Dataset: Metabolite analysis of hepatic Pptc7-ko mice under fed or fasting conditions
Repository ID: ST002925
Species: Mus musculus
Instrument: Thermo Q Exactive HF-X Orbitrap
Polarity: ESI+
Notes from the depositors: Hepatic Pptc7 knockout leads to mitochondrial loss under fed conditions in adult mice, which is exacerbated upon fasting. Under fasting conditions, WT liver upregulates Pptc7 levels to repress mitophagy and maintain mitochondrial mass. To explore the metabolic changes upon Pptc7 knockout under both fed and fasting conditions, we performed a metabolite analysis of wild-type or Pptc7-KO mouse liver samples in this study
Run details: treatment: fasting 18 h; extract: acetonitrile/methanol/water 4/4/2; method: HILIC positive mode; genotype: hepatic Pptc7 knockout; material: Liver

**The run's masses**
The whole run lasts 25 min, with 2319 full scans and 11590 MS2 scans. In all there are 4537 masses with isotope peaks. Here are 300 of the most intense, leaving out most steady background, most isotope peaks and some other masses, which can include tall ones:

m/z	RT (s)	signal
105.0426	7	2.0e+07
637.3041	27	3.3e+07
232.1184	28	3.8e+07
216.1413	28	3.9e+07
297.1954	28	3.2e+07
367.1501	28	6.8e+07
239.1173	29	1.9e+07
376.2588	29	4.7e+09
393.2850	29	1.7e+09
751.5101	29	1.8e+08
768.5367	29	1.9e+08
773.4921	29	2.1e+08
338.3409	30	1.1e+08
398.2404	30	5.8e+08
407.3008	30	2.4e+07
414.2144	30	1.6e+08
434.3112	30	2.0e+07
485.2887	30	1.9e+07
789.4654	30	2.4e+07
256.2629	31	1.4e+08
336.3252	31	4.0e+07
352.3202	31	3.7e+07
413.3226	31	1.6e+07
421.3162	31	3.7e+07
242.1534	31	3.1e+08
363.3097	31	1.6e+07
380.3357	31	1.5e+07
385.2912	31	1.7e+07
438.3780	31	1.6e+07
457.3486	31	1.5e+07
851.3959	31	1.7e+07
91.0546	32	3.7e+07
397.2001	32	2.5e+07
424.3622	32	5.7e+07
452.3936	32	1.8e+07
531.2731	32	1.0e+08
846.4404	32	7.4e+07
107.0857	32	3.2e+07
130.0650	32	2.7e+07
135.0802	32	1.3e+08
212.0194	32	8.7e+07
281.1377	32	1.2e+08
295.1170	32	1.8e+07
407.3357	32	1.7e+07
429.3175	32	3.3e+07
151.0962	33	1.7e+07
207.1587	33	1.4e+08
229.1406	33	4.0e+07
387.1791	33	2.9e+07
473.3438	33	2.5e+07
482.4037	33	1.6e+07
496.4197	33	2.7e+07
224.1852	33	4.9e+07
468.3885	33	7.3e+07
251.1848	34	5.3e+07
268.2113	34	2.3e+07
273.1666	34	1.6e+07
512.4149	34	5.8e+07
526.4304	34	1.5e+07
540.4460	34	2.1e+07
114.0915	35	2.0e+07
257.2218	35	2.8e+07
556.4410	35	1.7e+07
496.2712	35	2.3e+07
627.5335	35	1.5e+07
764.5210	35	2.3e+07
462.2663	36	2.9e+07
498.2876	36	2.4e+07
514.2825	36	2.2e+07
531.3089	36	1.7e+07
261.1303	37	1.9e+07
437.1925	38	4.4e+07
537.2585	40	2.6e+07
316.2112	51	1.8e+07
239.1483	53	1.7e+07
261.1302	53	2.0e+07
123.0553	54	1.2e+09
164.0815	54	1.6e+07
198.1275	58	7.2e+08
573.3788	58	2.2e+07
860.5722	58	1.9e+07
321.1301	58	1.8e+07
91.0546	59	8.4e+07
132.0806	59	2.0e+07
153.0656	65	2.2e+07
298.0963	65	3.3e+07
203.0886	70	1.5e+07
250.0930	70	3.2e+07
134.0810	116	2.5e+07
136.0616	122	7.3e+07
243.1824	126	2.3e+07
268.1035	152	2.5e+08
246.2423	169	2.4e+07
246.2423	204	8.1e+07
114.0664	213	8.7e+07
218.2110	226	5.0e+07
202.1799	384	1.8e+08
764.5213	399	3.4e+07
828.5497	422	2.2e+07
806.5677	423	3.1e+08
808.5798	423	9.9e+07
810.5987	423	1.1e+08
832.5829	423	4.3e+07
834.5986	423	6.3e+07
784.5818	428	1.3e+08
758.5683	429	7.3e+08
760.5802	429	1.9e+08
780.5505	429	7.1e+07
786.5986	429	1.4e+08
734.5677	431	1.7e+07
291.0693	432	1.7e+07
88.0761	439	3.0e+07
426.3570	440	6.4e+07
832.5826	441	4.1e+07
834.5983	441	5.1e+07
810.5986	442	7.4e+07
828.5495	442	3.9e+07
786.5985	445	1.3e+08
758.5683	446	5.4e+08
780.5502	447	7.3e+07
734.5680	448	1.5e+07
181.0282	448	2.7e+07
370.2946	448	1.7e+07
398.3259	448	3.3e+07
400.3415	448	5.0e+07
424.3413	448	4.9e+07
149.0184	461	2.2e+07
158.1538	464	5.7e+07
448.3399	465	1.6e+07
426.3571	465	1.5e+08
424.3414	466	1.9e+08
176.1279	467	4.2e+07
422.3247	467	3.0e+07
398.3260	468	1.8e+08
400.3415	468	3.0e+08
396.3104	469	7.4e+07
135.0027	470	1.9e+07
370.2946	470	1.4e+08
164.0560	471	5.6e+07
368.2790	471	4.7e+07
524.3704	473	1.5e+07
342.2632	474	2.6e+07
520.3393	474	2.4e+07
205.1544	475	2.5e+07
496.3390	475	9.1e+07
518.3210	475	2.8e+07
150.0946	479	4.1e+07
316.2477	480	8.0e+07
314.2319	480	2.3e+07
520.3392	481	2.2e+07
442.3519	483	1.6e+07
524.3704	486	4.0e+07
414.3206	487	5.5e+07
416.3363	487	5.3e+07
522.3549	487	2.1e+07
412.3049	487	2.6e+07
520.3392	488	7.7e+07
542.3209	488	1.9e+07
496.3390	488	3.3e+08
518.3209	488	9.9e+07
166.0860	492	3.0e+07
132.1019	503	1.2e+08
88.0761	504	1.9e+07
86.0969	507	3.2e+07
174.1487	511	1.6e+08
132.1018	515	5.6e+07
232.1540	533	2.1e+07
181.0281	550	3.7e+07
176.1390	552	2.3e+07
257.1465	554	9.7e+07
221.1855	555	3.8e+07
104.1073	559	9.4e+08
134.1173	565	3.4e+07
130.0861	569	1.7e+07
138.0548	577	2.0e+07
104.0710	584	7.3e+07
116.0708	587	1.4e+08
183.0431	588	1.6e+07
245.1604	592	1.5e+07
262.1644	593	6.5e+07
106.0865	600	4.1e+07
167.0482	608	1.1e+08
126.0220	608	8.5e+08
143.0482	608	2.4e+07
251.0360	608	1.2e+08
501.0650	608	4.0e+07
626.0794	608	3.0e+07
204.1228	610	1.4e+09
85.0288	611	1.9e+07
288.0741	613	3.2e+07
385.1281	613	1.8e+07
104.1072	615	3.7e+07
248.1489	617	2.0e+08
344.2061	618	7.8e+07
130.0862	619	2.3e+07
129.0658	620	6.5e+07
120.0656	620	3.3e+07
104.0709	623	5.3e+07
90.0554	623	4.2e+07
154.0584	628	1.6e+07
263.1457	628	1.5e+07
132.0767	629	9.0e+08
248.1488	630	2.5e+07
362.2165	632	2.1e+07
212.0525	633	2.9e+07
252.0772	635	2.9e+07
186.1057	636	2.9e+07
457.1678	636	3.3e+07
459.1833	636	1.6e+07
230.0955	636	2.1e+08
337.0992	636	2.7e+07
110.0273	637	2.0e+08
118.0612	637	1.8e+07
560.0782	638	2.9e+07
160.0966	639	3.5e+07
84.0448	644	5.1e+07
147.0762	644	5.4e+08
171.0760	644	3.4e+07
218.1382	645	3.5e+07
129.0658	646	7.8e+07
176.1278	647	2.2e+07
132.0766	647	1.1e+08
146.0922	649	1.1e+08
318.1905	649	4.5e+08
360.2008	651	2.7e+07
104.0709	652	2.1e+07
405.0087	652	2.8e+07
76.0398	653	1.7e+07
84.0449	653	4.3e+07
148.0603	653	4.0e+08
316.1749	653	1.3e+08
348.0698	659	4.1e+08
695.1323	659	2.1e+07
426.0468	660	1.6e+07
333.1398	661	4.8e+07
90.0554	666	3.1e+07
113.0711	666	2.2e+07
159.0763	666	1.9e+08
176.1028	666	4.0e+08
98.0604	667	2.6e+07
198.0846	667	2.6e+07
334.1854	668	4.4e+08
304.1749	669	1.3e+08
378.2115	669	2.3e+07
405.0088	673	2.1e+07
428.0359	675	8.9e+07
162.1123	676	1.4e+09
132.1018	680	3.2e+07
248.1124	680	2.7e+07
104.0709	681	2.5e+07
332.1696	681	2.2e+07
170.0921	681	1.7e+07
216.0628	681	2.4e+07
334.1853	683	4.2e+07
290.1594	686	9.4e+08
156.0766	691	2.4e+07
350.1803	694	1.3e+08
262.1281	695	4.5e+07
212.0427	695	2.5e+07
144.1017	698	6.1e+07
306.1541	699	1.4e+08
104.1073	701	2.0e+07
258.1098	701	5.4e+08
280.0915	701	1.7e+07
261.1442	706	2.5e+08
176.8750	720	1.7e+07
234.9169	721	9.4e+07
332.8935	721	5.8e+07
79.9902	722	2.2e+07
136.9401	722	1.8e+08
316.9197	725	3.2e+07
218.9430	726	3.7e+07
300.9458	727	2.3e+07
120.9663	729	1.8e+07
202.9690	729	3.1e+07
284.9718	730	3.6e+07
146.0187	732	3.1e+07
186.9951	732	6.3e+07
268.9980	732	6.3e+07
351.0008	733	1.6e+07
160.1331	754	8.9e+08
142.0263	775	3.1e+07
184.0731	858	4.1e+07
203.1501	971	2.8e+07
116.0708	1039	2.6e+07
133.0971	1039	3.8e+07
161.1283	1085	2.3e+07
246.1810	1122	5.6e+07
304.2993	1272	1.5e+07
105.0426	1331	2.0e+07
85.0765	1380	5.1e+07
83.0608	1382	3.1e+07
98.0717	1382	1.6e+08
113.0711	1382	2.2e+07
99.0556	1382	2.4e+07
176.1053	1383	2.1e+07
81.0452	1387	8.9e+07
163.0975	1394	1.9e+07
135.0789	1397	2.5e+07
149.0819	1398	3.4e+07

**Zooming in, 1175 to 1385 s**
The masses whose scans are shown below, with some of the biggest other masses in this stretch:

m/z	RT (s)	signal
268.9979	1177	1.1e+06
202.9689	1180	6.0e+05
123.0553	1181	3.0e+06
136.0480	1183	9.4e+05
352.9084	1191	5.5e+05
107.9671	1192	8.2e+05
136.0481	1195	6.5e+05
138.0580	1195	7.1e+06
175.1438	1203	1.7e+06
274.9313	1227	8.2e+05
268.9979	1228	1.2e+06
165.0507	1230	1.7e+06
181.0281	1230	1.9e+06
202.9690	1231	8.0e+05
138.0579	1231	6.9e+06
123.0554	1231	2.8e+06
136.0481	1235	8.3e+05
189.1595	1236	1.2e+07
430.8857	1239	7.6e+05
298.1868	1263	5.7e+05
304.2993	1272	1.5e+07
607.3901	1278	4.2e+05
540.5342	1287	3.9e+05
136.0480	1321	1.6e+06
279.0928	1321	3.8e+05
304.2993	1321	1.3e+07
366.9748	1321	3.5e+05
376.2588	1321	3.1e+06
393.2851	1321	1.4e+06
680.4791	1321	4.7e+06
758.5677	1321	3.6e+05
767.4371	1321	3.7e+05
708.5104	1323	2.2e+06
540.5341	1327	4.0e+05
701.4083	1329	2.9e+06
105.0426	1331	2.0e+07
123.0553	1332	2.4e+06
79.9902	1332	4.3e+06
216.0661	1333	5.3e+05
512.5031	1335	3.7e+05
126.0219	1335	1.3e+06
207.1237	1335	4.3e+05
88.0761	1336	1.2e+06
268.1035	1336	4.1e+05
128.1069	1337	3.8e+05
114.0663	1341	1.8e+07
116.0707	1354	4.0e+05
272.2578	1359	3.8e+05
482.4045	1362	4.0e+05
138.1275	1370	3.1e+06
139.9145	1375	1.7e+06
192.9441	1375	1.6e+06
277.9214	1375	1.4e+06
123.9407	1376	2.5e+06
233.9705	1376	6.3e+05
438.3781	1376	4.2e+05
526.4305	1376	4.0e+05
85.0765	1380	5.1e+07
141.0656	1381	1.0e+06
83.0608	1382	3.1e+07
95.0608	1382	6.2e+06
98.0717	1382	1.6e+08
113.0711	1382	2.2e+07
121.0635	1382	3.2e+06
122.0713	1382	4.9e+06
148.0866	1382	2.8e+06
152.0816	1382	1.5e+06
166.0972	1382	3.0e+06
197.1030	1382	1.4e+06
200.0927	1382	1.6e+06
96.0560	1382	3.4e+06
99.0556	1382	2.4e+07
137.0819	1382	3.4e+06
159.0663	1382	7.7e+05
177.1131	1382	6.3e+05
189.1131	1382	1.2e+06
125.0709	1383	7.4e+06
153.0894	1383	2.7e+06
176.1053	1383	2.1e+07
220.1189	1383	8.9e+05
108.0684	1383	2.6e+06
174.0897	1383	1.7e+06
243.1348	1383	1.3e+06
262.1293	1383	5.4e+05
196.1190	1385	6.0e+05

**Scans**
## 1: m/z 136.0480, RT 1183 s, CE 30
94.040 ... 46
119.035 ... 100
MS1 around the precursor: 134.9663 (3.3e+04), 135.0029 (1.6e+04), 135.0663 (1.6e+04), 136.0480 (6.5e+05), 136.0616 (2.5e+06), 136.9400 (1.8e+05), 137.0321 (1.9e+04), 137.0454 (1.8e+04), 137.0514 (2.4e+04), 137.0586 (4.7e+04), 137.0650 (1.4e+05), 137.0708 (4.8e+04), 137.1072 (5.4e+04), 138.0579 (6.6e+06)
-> Composition C4H7N3NaO+; not identified further. This ion alone may not settle the call. The spectrum may be mixed.

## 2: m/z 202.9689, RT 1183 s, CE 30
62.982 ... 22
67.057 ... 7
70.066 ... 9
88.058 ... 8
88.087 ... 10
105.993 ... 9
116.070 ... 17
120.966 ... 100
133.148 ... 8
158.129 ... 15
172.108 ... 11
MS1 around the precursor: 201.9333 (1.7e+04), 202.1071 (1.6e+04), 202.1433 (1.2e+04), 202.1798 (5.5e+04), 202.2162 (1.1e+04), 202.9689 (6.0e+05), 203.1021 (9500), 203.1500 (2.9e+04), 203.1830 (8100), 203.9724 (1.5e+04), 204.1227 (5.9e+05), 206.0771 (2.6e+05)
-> Probably not a sample metabolite as such: salt cluster ion, C2H6O6PNa2+.

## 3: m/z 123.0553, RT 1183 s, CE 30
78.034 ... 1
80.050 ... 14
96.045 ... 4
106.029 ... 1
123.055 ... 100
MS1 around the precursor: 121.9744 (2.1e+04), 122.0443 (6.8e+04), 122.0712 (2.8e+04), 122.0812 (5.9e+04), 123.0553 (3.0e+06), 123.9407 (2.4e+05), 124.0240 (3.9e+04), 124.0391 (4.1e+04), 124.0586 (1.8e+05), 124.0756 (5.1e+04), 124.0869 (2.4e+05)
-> [M+H]+ of C6H6N2O; best candidate, uncertain: Nicotinamide, NC(=O)c1cccnc1.
Assigned peaks:
- m/z 78.034 C5H4N+ loss of CH3NO
- m/z 80.050 C5H6N+ loss of HNCO
- m/z 96.045 C5H6NO+ loss of HCN
- m/z 106.029 C6H4NO+ loss of NH3
- m/z 123.055 precursor
Chance of each structure for C6H6N2O [M+H]+:
- Nicotinamide, NC(=O)c1cccnc1, p=65%
- other, p=35%

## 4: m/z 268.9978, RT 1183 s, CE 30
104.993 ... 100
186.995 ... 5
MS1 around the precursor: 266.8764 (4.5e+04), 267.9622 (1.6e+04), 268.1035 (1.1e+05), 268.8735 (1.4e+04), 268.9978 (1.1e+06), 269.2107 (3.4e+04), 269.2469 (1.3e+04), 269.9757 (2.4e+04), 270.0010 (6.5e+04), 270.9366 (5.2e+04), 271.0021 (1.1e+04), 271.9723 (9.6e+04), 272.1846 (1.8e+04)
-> Probably not a sample metabolite as such: salt cluster ion, C6H9O6Na4+.

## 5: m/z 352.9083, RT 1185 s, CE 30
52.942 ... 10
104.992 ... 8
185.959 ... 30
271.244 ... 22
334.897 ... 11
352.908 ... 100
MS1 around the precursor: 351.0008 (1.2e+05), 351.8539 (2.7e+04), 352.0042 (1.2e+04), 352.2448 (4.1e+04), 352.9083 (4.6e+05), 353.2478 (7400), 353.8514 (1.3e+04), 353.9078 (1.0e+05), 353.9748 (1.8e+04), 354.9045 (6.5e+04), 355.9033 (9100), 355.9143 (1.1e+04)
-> Reads as inorganic or metal-containing ion.

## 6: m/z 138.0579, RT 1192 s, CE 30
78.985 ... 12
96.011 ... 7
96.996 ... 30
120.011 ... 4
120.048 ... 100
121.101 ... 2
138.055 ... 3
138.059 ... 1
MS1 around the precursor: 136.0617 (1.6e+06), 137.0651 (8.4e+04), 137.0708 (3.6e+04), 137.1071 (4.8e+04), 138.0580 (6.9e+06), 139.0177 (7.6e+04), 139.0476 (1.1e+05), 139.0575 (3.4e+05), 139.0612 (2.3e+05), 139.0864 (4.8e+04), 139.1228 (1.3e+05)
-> Precursor loses H2O to 120.048, C3H9N to 78.985.

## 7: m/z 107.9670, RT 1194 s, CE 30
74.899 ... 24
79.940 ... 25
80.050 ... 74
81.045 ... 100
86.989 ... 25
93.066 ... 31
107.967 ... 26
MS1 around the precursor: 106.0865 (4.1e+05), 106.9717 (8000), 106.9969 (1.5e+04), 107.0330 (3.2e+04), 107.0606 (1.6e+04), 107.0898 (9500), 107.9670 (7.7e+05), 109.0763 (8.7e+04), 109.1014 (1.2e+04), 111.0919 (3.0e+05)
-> No confident match or formula.

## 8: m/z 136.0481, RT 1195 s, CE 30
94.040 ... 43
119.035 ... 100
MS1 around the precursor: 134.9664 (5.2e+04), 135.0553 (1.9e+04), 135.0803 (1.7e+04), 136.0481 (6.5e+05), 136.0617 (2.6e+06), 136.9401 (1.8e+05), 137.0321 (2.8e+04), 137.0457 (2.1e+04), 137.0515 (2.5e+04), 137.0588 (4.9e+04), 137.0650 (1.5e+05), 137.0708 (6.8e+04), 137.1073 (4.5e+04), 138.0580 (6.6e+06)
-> Composition C4H7N3NaO+; not identified further. This ion alone may not settle the call. The spectrum may be mixed.

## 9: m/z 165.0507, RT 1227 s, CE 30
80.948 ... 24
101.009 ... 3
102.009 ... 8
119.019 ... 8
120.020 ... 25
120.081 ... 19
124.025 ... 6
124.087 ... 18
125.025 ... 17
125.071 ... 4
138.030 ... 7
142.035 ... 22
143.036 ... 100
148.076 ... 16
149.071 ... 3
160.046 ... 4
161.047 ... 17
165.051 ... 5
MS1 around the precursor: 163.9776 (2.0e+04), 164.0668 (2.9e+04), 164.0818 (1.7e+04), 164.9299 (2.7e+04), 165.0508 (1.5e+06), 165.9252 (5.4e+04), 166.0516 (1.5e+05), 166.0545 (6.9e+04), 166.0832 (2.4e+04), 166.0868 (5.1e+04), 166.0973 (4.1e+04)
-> Probably not a sample metabolite as such: magnesium adduct ion, MgC6H9N2O2+. A better scan would help confirm this.

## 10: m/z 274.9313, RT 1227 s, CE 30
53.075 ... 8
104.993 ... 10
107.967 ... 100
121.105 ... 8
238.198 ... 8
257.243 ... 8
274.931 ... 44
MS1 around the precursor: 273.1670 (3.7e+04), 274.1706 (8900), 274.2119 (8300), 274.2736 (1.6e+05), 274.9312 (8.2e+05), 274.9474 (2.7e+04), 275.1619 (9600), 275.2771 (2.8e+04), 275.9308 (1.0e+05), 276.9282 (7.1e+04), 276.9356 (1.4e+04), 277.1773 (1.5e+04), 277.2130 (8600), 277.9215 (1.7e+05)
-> Reads as inorganic or metal-containing ion. A better scan would help confirm this.

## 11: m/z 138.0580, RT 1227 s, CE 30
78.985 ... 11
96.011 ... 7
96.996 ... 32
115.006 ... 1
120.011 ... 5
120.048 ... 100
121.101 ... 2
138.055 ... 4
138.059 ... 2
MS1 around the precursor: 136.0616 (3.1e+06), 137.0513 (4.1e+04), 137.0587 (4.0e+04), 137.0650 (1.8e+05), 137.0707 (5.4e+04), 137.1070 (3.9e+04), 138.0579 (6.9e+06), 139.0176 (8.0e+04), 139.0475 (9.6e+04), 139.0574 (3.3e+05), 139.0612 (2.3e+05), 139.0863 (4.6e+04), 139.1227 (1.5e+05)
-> Precursor loses H2O to 120.048, C3H9N to 78.985.

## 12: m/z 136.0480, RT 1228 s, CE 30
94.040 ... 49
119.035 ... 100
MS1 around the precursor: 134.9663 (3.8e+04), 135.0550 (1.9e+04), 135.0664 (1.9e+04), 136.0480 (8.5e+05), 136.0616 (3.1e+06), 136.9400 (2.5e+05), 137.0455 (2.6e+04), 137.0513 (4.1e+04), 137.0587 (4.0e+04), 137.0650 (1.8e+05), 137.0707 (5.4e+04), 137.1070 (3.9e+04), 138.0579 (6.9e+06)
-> Composition C4H7N3NaO+; not identified further. This ion alone may not settle the call. The spectrum may be mixed.

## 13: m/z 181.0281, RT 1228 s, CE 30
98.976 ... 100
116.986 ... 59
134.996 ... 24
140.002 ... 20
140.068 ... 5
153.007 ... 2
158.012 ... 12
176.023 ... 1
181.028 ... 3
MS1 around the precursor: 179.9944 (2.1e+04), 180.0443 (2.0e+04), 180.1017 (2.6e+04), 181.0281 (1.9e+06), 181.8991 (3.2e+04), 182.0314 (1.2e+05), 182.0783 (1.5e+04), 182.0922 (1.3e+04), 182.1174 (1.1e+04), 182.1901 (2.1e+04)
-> Probably not a sample metabolite as such: calcium adduct ion, CaC6H9N2O2+.

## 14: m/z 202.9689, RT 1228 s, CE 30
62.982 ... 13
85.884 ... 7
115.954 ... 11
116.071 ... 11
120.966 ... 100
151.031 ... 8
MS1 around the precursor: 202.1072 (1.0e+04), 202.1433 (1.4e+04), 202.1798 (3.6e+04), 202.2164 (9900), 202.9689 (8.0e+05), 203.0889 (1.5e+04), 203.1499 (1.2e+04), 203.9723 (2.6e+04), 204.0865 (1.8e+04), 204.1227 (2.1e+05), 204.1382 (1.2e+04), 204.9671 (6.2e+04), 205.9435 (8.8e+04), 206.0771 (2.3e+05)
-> Probably not a sample metabolite as such: salt cluster ion, C2H6O6PNa2+.

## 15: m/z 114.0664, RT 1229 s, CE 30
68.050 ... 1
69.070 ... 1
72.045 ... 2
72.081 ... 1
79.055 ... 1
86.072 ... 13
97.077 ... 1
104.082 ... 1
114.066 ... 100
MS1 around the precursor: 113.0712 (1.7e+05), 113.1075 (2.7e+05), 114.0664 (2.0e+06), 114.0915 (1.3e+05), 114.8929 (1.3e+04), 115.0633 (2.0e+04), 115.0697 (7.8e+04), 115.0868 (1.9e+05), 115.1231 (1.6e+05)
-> Tentatively Creatinine, CN1CC(=O)NC1=N or a related isomer (C4H7N3O, [M+H]+). Likely class: Carboxylic acids and derivatives.
Assigned peaks:
- m/z 72.045 C3H6NO+ loss of CH2N2
- m/z 86.072 C3H8N3+ loss of CO
- m/z 114.066 precursor
Chance of each structure:
- Creatinine, CN1CC(=O)NC1=N as [M+H]+, p=38%
- Creatine, CN(CC(=O)O)C(=N)N as [M+H-H2O]+, p=7%
- other, p=55%

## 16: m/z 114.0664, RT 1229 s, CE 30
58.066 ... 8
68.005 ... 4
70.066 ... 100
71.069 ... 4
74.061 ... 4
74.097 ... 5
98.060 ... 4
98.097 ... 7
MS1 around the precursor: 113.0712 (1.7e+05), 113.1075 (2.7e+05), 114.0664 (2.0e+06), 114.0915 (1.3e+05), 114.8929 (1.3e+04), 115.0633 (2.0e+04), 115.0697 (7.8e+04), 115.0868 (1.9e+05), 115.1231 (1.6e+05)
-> Composition C4H8N3O+; not identified further. A better scan would help confirm this.

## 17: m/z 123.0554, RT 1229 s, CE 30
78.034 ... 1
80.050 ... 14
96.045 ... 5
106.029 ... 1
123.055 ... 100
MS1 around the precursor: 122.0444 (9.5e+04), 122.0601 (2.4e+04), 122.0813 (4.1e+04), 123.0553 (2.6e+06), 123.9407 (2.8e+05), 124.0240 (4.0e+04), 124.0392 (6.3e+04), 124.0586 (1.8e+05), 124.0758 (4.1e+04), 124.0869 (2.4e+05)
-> [M+H]+ of C6H6N2O; best candidate, uncertain: Nicotinamide, NC(=O)c1cccnc1.
Assigned peaks:
- m/z 78.034 C5H4N+ loss of CH3NO
- m/z 80.050 C5H6N+ loss of HNCO
- m/z 96.045 C5H6NO+ loss of HCN
- m/z 106.029 C6H4NO+ loss of NH3
- m/z 123.055 precursor
Chance of each structure for C6H6N2O [M+H]+:
- Nicotinamide, NC(=O)c1cccnc1, p=65%
- other, p=35%

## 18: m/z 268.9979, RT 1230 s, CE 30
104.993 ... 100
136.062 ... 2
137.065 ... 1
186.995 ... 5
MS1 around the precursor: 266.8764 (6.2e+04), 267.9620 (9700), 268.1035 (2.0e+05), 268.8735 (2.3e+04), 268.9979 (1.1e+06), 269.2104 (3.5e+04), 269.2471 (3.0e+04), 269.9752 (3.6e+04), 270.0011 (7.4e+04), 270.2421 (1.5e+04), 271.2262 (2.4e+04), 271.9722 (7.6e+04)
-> Probably not a sample metabolite as such: salt cluster ion, C6H9O6Na4+.

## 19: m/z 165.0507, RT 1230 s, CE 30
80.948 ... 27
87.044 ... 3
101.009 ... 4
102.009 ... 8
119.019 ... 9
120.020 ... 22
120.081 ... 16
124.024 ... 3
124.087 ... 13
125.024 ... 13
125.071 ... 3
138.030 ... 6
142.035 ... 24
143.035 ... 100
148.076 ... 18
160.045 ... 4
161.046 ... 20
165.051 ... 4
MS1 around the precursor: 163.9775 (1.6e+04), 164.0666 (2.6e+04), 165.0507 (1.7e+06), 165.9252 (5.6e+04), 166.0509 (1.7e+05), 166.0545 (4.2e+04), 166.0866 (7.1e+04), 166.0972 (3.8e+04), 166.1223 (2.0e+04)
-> Probably not a sample metabolite as such: magnesium adduct ion, MgC6H9N2O2+. A better scan would help confirm this.

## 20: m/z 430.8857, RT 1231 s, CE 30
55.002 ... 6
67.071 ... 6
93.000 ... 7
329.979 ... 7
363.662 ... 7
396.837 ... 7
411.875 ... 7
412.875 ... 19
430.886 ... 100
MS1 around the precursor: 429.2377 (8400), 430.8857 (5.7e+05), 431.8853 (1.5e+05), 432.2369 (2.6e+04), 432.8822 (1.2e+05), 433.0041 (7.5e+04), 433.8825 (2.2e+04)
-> Reads as inorganic or metal-containing ion.

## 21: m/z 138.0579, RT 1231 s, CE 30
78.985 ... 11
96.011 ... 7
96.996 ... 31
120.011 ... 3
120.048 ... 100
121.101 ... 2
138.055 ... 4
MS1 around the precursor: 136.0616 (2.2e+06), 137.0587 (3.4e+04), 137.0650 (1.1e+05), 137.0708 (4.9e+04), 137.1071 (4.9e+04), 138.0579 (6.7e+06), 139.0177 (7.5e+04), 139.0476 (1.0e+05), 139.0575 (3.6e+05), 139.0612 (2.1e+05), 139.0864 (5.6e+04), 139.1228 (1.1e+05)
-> Precursor loses H2O to 120.048, C3H9N to 78.985.

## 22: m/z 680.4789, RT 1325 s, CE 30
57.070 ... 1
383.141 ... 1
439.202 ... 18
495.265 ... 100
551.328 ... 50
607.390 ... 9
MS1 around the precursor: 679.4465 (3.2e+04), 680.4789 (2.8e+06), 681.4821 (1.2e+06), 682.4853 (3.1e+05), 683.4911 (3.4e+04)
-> Tentatively Tris(2,4-di-tert-butylphenyl)phosphate, CC(C)(C)c1ccc(OP(=O)(Oc2ccc(C(C)(C)C)cc2C(C)(C)C)Oc2ccc(C(C)(C)C)cc2C(C)(C)C)c(C(C)(C)C)c1 or a related isomer (C42H63O4P, [M+NH4]+). Likely class: Organic phosphoric acids and derivatives.
Assigned peaks:
- m/z 439.202 C26H32O4P+
- m/z 495.265 C30H40O4P+
- m/z 551.328 C34H48O4P+
- m/z 607.390 C38H56O4P+ loss of C4H11N
Chance of each structure for C42H63O4P [M+NH4]+:
- Tris(2,4-di-tert-butylphenyl)phosphate, CC(C)(C)c1ccc(OP(=O)(Oc2ccc(C(C)(C)C)cc2C(C)(C)C)Oc2ccc(C(C)(C)C)cc2C(C)(C)C)c(C(C)(C)C)c1, p=32%
- other, p=68%

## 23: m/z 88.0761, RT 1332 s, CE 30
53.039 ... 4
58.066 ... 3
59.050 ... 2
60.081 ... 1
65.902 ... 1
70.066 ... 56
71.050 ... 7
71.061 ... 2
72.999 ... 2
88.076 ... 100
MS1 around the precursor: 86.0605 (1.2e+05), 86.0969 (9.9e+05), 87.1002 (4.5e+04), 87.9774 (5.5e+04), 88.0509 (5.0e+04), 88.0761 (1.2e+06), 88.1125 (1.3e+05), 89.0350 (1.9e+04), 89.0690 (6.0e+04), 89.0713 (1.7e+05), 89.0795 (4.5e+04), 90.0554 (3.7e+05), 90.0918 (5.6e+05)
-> Precursor loses NH3 to 71.050, H2O to 70.066.

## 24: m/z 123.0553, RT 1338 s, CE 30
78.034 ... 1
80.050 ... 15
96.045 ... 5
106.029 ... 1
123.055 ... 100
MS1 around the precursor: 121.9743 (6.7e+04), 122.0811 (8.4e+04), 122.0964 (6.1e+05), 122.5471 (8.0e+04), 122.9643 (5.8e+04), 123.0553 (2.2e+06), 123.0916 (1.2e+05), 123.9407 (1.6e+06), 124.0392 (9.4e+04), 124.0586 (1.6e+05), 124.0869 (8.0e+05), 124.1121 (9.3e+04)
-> [M+H]+ of C6H6N2O; best candidate, uncertain: Nicotinamide, NC(=O)c1cccnc1.
Assigned peaks:
- m/z 78.034 C5H4N+ loss of CH3NO
- m/z 80.050 C5H6N+ loss of HNCO
- m/z 96.045 C5H6NO+ loss of HCN
- m/z 106.029 C6H4NO+ loss of NH3
- m/z 123.055 precursor
Chance of each structure for C6H6N2O [M+H]+:
- Nicotinamide, NC(=O)c1cccnc1, p=65%
- other, p=35%

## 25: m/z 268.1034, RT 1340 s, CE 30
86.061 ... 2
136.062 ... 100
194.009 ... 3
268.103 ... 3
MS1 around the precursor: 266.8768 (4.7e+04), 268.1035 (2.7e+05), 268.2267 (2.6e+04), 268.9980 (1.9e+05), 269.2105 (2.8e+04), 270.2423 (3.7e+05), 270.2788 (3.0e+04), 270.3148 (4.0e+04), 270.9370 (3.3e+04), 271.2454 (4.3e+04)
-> [M+H]+ of C10H13N5O4; best candidate, uncertain: Adenosine, Nc1ncnc2c1ncn2C1OC(CO)C(O)C1O.
Assigned peaks:
- m/z 136.062 C5H6N5+
- m/z 268.103 precursor
Chance of each structure for C10H13N5O4 [M+H]+:
- Adenosine, Nc1ncnc2c1ncn2C1OC(CO)C(O)C1O, p=64%
- other, p=36%

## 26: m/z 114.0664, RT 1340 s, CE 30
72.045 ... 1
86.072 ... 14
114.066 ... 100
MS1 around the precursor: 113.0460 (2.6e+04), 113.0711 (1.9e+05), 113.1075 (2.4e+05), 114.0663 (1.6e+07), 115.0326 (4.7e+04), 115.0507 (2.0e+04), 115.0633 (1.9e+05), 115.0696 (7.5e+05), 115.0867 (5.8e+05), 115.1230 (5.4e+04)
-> Tentatively Creatinine, CN1CC(=O)NC1=N or a related isomer (C4H7N3O, [M+H]+).
Assigned peaks:
- m/z 72.045 C3H6NO+ loss of CH2N2
- m/z 86.072 C3H8N3+ loss of CO
- m/z 114.066 precursor
Chance of each structure for C4H7N3O [M+H]+:
- Creatinine, CN1CC(=O)NC1=N, p=34%
- other, p=66%

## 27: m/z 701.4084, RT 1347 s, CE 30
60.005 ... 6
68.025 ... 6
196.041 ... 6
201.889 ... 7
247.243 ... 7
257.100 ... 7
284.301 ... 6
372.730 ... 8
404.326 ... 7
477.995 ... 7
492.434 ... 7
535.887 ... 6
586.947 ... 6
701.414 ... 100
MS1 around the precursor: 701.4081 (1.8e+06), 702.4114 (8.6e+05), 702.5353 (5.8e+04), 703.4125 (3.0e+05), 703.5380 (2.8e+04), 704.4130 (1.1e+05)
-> Composition C42H63KO4P+; not identified further. This ion alone may not settle the call.

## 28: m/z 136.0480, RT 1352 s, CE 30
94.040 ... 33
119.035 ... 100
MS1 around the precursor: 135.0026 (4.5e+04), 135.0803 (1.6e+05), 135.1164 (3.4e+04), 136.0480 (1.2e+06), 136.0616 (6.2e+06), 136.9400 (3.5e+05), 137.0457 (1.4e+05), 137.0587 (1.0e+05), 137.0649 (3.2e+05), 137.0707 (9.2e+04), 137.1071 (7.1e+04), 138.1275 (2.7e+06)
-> Composition C4H7N3NaO+; not identified further. This ion alone may not settle the call. The spectrum may be mixed.

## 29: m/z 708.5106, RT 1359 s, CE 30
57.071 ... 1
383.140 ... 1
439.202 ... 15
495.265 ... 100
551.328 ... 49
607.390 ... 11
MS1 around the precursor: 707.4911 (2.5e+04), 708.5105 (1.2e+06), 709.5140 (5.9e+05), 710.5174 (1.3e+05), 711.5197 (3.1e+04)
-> Candidate ion formulas, none certain: C44H71NO4P+ 0.32.

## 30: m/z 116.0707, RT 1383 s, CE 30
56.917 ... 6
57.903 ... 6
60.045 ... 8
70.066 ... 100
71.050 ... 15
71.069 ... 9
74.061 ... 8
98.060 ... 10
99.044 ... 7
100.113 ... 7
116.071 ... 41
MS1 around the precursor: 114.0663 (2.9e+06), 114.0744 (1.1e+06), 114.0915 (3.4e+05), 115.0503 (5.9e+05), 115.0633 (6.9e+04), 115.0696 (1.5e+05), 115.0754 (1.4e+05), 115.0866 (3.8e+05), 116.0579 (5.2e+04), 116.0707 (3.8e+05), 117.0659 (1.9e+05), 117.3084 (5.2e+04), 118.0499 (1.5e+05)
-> Ion C5H10NO2+, likely [M+H]+ of C5H9NO2; structure open.
Assigned peaks:
- m/z 60.045 C2H6NO+ loss of C3H4O
- m/z 70.066 C4H8N+ loss of CH2O2
- m/z 71.050 C4H7O+ loss of CH3NO
- m/z 74.061 C3H8NO+ loss of C2H2O
- m/z 98.060 C5H8NO+ loss of H2O
- m/z 99.044 C5H7O2+ loss of NH3
- m/z 116.071 precursor
Chance of each structure for C5H9NO2 [M+H]+:
- 4-aminopent-4-enoic acid, C=C(N)CCC(=O)O, p=12%
- 6-aminooxan-2-one, NC1CCCC(=O)O1, p=4%
- Proline, O=C(O)C1CCCN1, p=3%
- other, p=81%

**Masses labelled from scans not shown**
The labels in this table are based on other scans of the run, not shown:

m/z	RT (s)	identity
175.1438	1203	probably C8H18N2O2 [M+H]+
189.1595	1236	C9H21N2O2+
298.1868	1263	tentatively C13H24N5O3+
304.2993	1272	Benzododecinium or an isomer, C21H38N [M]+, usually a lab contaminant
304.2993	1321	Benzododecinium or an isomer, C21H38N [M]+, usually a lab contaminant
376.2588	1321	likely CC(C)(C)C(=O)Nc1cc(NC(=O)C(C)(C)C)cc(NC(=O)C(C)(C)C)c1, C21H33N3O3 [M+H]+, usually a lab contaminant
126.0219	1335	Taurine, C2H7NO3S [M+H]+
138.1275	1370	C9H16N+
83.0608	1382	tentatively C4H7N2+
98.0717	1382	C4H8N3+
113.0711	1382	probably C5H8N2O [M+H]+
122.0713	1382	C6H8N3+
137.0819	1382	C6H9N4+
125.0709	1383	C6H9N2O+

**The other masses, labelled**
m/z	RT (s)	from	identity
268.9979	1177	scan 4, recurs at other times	probably a salt cluster ion (perhaps background, or a peak's tail)
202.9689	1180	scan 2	probably a salt cluster ion
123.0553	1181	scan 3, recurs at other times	tentatively Nicotinamide, C6H6N2O [M+H]+ (perhaps background, or a peak's tail)
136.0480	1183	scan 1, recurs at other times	probably C4H7N3NaO+ (the spectrum may be mixed) (perhaps background, or a peak's tail)
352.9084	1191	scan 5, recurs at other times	probably an inorganic or metal-containing ion (perhaps background, or a peak's tail)
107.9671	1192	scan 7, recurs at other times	not assigned (perhaps background, or a peak's tail)
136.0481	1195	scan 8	probably C4H7N3NaO+ (the spectrum may be mixed)
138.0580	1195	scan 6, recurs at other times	not assigned (perhaps background, or a peak's tail)
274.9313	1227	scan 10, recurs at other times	probably an inorganic or metal-containing ion (perhaps background, or a peak's tail)
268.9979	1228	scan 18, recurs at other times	probably a salt cluster ion (perhaps background, or a peak's tail)
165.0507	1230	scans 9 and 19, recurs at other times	probably a magnesium adduct ion (perhaps background, or a peak's tail)
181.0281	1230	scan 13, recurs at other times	probably a calcium adduct ion (perhaps background, or a peak's tail)
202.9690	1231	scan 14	probably a salt cluster ion
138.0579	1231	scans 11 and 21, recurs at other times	not assigned (perhaps background, or a peak's tail)
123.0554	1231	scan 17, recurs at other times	tentatively Nicotinamide, C6H6N2O [M+H]+ (perhaps background, or a peak's tail)
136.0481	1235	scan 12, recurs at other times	probably C4H7N3NaO+ (the spectrum may be mixed) (perhaps background, or a peak's tail)
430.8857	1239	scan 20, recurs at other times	probably an inorganic or metal-containing ion (perhaps background, or a peak's tail)
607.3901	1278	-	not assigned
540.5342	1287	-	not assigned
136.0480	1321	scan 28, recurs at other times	probably C4H7N3NaO+ (the spectrum may be mixed) (perhaps background, or a peak's tail)
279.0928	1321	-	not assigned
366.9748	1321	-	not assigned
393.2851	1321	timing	probably [M+NH4]+ of the molecule that gives 376.2588 (C21H33N3O3), usually a lab contaminant
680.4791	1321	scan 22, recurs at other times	tentatively Tris(2,4-di-tert-butylphenyl)phosphate or an isomer, C42H63O4P [M+NH4]+, usually a lab contaminant (perhaps background, or a peak's tail)
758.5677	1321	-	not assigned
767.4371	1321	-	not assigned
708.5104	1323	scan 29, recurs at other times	not assigned (perhaps background, or a peak's tail)
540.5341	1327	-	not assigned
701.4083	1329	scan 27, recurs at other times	probably C42H63KO4P+ (perhaps background, or a peak's tail)
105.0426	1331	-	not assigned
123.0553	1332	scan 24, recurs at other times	tentatively Nicotinamide, C6H6N2O [M+H]+ (perhaps background, or a peak's tail)
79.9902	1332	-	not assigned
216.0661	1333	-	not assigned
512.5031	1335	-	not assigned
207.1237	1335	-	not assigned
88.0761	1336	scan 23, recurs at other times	not assigned (perhaps background, or a peak's tail)
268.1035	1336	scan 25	tentatively Adenosine, C10H13N5O4 [M+H]+
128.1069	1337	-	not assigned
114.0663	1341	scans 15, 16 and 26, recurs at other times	tentatively Creatinine or an isomer, C4H7N3O [M+H]+ (perhaps background, or a peak's tail)
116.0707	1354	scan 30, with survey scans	probably an isotope peak of 114.0663, and not the ion that its scan alone suggests
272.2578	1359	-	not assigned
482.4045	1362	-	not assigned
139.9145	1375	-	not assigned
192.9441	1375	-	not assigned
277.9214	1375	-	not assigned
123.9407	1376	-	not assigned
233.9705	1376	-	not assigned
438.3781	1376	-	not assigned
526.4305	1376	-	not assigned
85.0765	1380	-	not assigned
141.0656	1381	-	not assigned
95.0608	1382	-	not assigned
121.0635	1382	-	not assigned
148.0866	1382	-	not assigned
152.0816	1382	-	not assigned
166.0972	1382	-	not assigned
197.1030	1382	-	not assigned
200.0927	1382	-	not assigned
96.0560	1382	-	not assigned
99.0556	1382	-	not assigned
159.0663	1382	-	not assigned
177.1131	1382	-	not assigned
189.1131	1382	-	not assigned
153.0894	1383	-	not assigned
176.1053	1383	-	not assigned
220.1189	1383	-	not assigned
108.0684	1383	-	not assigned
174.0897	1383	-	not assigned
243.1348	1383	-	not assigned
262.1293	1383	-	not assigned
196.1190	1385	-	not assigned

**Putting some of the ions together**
- At 1321 s, 2 masses probably come from one molecule, likely CC(C)(C)C(=O)Nc1cc(NC(=O)C(C)(C)C)cc(NC(=O)C(C)(C)C)c1 (C21H33N3O3), usually a lab contaminant: 376.2588 [M+H]+ and 393.2851 [M+NH4]+.